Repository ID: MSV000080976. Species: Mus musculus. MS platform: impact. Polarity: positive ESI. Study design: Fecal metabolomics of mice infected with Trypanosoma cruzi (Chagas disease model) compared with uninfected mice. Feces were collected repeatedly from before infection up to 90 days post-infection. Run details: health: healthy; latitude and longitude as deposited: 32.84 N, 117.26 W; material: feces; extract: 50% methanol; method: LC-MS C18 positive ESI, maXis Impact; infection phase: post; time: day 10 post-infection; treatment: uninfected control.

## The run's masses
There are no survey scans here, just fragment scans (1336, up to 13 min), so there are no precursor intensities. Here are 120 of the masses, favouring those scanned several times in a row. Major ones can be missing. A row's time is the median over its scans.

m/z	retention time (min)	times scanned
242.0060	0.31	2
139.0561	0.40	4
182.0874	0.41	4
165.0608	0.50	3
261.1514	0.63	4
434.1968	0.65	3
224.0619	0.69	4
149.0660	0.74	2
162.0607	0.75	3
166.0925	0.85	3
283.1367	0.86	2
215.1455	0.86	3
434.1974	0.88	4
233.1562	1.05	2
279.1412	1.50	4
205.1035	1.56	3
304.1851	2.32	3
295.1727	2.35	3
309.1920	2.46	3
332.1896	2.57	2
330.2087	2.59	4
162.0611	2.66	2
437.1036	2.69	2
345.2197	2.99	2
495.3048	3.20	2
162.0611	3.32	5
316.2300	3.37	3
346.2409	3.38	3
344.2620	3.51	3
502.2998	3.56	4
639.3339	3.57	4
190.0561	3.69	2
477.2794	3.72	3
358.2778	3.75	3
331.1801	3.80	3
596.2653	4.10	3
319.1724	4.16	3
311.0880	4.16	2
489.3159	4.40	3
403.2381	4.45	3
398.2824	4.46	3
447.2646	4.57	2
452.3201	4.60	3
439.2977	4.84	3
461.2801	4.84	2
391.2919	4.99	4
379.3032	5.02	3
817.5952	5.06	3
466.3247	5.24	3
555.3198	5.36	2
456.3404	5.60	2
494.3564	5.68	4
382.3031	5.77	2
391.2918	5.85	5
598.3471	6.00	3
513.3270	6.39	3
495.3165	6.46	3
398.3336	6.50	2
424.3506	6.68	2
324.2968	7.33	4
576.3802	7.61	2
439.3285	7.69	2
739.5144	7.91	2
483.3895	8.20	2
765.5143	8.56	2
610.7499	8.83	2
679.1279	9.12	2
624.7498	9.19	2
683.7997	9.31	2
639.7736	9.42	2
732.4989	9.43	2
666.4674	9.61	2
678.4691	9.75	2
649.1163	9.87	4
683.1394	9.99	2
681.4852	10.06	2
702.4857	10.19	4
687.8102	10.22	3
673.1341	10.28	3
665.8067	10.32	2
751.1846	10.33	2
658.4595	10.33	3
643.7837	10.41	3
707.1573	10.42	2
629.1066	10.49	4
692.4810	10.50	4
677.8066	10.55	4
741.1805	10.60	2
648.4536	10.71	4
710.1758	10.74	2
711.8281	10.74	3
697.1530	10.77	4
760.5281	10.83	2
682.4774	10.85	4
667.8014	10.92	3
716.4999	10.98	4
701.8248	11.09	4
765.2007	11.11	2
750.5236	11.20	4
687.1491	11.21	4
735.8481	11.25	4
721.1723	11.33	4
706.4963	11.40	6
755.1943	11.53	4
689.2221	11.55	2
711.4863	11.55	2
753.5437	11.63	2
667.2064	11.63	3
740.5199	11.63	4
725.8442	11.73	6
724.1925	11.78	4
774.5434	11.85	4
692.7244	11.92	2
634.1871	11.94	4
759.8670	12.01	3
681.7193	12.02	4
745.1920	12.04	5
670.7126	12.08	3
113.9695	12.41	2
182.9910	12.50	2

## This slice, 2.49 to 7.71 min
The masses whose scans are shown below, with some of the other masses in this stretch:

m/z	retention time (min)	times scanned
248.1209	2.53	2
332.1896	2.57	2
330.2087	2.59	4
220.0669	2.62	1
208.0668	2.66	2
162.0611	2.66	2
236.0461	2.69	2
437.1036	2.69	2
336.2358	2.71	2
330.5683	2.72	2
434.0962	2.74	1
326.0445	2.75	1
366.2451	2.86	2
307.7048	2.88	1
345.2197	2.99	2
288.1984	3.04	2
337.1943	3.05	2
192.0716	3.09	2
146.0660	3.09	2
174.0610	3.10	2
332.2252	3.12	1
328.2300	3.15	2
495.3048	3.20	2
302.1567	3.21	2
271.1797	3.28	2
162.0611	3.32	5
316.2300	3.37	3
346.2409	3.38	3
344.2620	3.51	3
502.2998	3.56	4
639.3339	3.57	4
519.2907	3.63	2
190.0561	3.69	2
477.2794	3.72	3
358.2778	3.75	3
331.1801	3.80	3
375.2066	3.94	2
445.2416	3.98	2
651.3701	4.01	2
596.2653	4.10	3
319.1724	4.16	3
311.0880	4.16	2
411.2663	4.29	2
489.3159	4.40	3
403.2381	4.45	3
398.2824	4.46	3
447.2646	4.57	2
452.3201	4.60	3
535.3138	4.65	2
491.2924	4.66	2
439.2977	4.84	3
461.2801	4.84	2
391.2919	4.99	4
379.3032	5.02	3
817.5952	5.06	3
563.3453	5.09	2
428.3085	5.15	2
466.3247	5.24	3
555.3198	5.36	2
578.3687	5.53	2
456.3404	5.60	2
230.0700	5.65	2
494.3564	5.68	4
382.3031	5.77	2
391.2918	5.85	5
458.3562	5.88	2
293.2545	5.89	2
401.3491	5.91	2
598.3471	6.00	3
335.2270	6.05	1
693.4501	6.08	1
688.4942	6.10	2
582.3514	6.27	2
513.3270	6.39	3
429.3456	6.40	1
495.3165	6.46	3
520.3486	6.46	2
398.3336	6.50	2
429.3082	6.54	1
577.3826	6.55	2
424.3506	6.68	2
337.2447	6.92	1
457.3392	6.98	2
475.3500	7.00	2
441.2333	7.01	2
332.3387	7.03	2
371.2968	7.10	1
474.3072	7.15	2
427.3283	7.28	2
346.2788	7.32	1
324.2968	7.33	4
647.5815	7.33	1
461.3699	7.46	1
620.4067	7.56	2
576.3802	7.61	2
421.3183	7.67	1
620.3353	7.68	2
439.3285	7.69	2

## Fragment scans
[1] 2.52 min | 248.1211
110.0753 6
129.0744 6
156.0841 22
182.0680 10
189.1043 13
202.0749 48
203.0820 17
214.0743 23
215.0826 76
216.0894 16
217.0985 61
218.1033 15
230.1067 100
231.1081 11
Likely metal adduct ion.

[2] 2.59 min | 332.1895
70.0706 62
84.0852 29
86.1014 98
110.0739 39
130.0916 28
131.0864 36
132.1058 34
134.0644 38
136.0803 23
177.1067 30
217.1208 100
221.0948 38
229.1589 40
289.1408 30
Ion formula probably C19H26NO4+. A better scan would help confirm this. Much of the strong signal is not assigned to this ion.

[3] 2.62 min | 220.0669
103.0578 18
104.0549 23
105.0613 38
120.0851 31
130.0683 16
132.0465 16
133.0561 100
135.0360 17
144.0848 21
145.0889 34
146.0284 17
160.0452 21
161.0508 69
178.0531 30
Neutral losses: C2H4O2 to 160.0452. Tentative formulas, best first: C8H14NO4S+ 0.26.

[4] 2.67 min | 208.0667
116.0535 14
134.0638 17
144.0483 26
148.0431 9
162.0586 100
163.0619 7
Tentative formulas, best first: C7H14NO4S+ 0.70. If right, neutral C7H13NO4S, [M+H]+. Assuming C7H14NO4S+: assigned product ions: 162.0586 C6H12NO2S+, 148.0431 C5H10NO2S+, 144.0483 C6H10NOS+, 134.0638 C5H12NOS+, 116.0535 C5H10NS+.

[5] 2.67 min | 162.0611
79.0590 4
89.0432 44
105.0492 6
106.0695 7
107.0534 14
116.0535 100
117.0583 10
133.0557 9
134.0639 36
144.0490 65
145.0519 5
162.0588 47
Likely formula C6H11NO2S ([M+H]+, ion C6H12NO2S+).
Peaks: m/z 162.0588 C6H12NO2S+ (precursor) | m/z 144.0490 C6H10NOS+ (loss of H2O) | m/z 134.0639 C5H12NOS+ (loss of CO) | m/z 116.0535 C5H10NS+ (loss of CH2O2) | m/z 107.0534 C4H11OS+ (loss of C2HNO) | m/z 106.0695 C4H12NS+ (loss of C2O2) | m/z 89.0432 C4H9S+ (loss of C2H3NO2)

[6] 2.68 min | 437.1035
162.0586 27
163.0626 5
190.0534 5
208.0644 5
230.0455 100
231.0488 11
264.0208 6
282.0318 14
Tentative formulas, best first: C19H21N2O8S+ 0.15.

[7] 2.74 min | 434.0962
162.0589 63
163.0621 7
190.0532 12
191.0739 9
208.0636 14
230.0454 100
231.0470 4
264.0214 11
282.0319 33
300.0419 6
Tentative formulas, best first: C15H21N3O10P+ 0.09.

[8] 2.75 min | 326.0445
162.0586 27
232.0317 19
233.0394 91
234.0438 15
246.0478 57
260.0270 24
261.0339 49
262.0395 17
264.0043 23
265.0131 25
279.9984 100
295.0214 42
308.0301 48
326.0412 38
Likely metal adduct ion.

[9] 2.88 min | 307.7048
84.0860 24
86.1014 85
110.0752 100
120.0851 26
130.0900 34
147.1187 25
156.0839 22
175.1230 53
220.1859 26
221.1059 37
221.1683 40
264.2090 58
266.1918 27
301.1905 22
Not annotated.

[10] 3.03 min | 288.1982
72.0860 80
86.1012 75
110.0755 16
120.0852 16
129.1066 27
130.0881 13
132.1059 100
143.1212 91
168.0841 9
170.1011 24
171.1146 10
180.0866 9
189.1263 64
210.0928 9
No annotation.

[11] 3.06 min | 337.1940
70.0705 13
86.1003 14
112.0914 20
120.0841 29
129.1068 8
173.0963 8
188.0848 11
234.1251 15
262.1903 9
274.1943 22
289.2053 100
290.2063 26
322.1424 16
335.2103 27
Likely calcium adduct ion: CaC14H35NO3S+.

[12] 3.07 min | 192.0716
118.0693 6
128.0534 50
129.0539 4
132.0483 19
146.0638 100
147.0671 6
Likely formula C7H13NO3S ([M+H]+, ion C7H14NO3S+). A better scan would help confirm this.
Ranked candidates for C7H13NO3S [M+H]+: N-acetyl-dl-methionine, CSCCC(NC(C)=O)C(=O)O (37%) | CC(=O)CNC(CCS)C(=O)O (3%) | something else (60%)
Peaks: m/z 146.0638 C6H12NOS+ (loss of CH2O2) | m/z 132.0483 C5H10NOS+ (loss of C2H4O2) | m/z 128.0534 C6H10NS+ (loss of CH2O2 + H2O) | m/z 118.0693 C5H12NS+ (loss of C2H2O3)

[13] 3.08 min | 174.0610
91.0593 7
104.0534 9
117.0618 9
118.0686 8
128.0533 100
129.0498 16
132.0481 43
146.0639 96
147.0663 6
Appears at about the same time as scan 12, and together they fit one molecule, C7H13NO3S, as [M+H]+ there and [M+H-H2O]+ here. The ion is then C7H12NO2S+.
Ranked candidates for C7H13NO3S [M+H-H2O]+: N-acetyl-dl-methionine, CSCCC(NC(C)=O)C(=O)O (21%) | something else (79%)
Peaks: m/z 146.0639 C6H12NOS+ (loss of CO) | m/z 132.0481 C5H10NOS+ (loss of C2H2O) | m/z 128.0533 C6H10NS+ (loss of CH2O2) | m/z 118.0686 C5H12NS+ (loss of C2O2) | m/z 104.0534 C4H10NS+ (loss of C3H2O2) | m/z 91.0593 C4H11S+ (loss of C3HNO2)

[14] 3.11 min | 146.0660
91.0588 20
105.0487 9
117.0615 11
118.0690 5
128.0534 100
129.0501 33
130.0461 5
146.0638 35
Likely formula C6H11NOS ([M+H]+, ion C6H12NOS+).
Peaks: m/z 146.0638 C6H12NOS+ (precursor) | m/z 128.0534 C6H10NS+ (loss of H2O) | m/z 118.0690 C5H12NS+ (loss of CO) | m/z 91.0588 C4H11S+ (loss of C2HNO)

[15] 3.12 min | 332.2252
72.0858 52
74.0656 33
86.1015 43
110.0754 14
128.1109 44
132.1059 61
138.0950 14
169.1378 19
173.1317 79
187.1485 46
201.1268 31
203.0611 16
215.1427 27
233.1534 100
Ion formula probably C20H30NO3+. This spectrum alone may not be enough to confirm it. Much of the strong signal is not assigned to this ion.

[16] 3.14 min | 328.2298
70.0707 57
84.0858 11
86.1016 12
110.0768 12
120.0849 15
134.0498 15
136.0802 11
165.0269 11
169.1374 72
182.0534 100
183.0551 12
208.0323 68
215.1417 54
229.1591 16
Ion formula probably C21H30NO2+. This spectrum alone may not be enough to confirm it. Much of the strong signal is not assigned to this ion.

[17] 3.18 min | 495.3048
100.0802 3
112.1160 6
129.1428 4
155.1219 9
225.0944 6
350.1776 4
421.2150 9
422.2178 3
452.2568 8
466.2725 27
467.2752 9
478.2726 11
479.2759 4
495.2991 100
Likely formula C28H38N4O4 ([M+H]+, ion C28H39N4O4+). Likely class: Macrolactams.
Ranked candidates for C28H38N4O4 [M+H]+: O=C1CC2NCCCNCCCCN(CCCN1)C(=O)CCc1ccc(O)c(c1)Oc1ccc2cc1 (in silico) (17%) | something else (83%)
Peaks: m/z 495.2991 C28H39N4O4+ (precursor) | m/z 478.2726 C28H36N3O4+ (loss of NH3) | m/z 466.2725 C27H36N3O4+ (loss of CH3N) | m/z 452.2568 C26H34N3O4+ (loss of C2H5N) | m/z 421.2150 C25H29N2O4+ (loss of C3H10N2) | m/z 350.1776 C22H24NO3+ | m/z 225.0944 C15H13O2+

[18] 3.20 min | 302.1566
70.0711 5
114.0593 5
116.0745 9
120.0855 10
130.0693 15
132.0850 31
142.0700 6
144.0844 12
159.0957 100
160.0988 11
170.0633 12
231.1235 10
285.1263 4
Tentative formulas, best first: C13H24N3O3S+ 0.17.

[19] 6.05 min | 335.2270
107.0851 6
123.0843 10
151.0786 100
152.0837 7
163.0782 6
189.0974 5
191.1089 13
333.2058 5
Tentative formulas, best first: C17H35O4S+ 0.12.

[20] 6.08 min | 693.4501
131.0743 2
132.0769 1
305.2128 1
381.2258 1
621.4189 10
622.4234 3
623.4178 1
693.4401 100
Ion formula probably C33H66NaO13+. This ion alone may not settle the call.

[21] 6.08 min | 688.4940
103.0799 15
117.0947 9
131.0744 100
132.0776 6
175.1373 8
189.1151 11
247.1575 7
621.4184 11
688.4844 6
Ion formula probably C33H70NO13+. A better scan would help confirm this.

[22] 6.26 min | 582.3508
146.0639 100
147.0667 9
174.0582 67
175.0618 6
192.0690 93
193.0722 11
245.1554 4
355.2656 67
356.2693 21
Ion formula probably C34H48NO7+. A better scan would help confirm this. Much of the strong signal is not assigned to this ion.

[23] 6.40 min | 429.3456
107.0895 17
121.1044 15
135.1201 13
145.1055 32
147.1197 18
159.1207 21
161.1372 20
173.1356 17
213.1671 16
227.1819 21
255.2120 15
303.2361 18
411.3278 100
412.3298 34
Unknown.

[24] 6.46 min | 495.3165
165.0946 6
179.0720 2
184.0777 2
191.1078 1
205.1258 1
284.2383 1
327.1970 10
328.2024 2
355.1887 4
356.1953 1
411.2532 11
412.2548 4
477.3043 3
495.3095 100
Neutral losses: H2O to 477.3043.

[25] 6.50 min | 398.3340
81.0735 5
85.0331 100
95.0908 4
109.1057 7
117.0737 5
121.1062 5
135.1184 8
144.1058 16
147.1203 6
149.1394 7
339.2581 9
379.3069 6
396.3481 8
Unassigned.

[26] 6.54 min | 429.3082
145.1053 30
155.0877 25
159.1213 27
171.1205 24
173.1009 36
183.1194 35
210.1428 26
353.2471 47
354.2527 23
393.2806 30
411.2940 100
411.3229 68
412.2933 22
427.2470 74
Unassigned.

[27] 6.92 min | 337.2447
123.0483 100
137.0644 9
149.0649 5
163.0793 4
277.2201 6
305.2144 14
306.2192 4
Tentative formulas, best first: C17H37O4S+ 0.16.

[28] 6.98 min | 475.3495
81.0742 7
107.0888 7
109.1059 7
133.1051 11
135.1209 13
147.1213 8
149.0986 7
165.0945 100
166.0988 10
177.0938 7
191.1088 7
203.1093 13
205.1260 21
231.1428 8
Tentative formulas, best first: C26H51O5S+ 0.11.

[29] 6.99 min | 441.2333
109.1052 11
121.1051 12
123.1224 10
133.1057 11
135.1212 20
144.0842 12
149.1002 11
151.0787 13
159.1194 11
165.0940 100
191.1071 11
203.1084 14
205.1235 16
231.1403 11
Tentative formulas, best first: C23H37O6S+ 0.14.

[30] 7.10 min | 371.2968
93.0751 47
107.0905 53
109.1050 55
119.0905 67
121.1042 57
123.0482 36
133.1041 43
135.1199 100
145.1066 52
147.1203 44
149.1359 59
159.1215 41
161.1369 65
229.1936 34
Ion formula probably C25H39O2+. A better scan would help confirm this.

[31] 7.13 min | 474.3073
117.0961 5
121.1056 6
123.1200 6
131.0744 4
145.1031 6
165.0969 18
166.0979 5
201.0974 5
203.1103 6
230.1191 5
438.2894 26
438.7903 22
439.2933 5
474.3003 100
Neutral losses: 2 H2O to 438.2894.

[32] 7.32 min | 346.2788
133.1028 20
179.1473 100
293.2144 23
Ion formula probably C22H36NO2+. A better scan would help confirm this.

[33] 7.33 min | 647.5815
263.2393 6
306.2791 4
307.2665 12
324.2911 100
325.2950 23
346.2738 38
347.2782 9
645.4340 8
Ion formula probably C40H75N2O4+.
Peaks: m/z 346.2738 C22H36NO2+ | m/z 324.2911 C20H38NO2+ | m/z 307.2665 C20H35O2+ | m/z 306.2791 C20H36NO+ | m/z 263.2393 C18H31O+

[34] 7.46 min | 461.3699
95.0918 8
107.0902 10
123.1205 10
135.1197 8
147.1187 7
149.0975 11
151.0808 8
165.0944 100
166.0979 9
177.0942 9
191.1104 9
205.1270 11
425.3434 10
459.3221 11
Tentative formulas, best first: C26H53O4S+ 0.15.

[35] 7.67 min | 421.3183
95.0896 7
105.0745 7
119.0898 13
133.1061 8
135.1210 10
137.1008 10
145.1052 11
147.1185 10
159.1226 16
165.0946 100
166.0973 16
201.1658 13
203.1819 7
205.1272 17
No confident match or formula.

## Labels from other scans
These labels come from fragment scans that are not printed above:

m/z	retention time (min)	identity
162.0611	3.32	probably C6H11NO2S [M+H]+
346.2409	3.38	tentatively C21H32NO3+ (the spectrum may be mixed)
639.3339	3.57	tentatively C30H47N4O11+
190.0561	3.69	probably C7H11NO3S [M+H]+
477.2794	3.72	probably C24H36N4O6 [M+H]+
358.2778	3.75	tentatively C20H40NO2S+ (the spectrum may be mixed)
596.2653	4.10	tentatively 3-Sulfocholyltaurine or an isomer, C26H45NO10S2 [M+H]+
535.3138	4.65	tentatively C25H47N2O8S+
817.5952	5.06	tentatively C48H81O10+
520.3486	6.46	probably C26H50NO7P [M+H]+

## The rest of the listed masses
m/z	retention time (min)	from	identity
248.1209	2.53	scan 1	probably a metal adduct ion
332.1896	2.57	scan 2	tentatively C19H26NO4+ (the spectrum may be mixed)
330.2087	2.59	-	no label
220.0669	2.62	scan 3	no label
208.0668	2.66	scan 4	no label
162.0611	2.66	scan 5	probably C6H11NO2S [M+H]+
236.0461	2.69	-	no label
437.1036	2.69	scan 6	no label
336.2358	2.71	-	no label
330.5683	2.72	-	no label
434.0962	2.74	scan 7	no label
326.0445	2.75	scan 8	probably a metal adduct ion
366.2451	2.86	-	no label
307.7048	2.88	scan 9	no label
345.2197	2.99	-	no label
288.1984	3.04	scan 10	no label
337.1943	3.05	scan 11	probably a calcium adduct ion
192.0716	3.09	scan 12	probably C7H13NO3S [M+H]+
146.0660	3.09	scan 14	probably C6H11NOS [M+H]+
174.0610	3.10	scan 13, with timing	probably [M+H-H2O]+ of the molecule that gives 192.0716 (C7H13NO3S)
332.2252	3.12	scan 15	tentatively C20H30NO3+ (the spectrum may be mixed)
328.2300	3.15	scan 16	tentatively C21H30NO2+ (the spectrum may be mixed)
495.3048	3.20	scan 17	probably C28H38N4O4 [M+H]+
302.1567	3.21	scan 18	no label
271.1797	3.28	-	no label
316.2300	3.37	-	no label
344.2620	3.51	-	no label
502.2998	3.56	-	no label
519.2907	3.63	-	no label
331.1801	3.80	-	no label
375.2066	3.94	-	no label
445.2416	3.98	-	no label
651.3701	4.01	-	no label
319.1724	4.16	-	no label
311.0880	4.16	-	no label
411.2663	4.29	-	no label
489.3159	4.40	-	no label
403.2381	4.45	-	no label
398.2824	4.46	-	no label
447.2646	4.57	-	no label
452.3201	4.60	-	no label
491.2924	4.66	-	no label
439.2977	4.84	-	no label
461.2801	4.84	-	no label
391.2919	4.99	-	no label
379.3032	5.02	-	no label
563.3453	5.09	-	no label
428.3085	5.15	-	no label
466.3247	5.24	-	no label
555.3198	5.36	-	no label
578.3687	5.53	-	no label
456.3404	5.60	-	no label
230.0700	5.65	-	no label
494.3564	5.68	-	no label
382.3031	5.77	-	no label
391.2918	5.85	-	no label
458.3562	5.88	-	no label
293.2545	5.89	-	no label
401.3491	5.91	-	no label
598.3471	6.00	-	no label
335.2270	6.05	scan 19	no label
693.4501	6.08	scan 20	tentatively C33H66NaO13+
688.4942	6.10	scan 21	tentatively C33H70NO13+
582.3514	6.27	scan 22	tentatively C34H48NO7+ (the spectrum may be mixed)
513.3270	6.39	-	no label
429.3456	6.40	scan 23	no label
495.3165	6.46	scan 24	no label
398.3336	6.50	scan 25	no label
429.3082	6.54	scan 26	no label
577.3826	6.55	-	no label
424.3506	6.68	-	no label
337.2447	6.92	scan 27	no label
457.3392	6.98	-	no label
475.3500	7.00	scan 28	no label
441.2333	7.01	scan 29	no label
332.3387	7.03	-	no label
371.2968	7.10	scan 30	tentatively C25H39O2+
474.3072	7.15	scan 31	no label
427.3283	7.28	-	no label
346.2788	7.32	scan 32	tentatively C22H36NO2+
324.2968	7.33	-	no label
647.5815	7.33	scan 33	tentatively C40H75N2O4+
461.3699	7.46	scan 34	no label
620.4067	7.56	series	probably an ethoxylated polymer, in a series 44.026 Da apart in neutral mass
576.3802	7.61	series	probably an ethoxylated polymer, in a series 44.026 Da apart in neutral mass
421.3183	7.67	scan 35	no label
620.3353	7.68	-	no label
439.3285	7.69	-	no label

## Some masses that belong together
- At 3.09 min, 2 masses probably come from one molecule, C7H13NO3S: 192.0716 [M+H]+ and 174.0610 [M+H-H2O]+.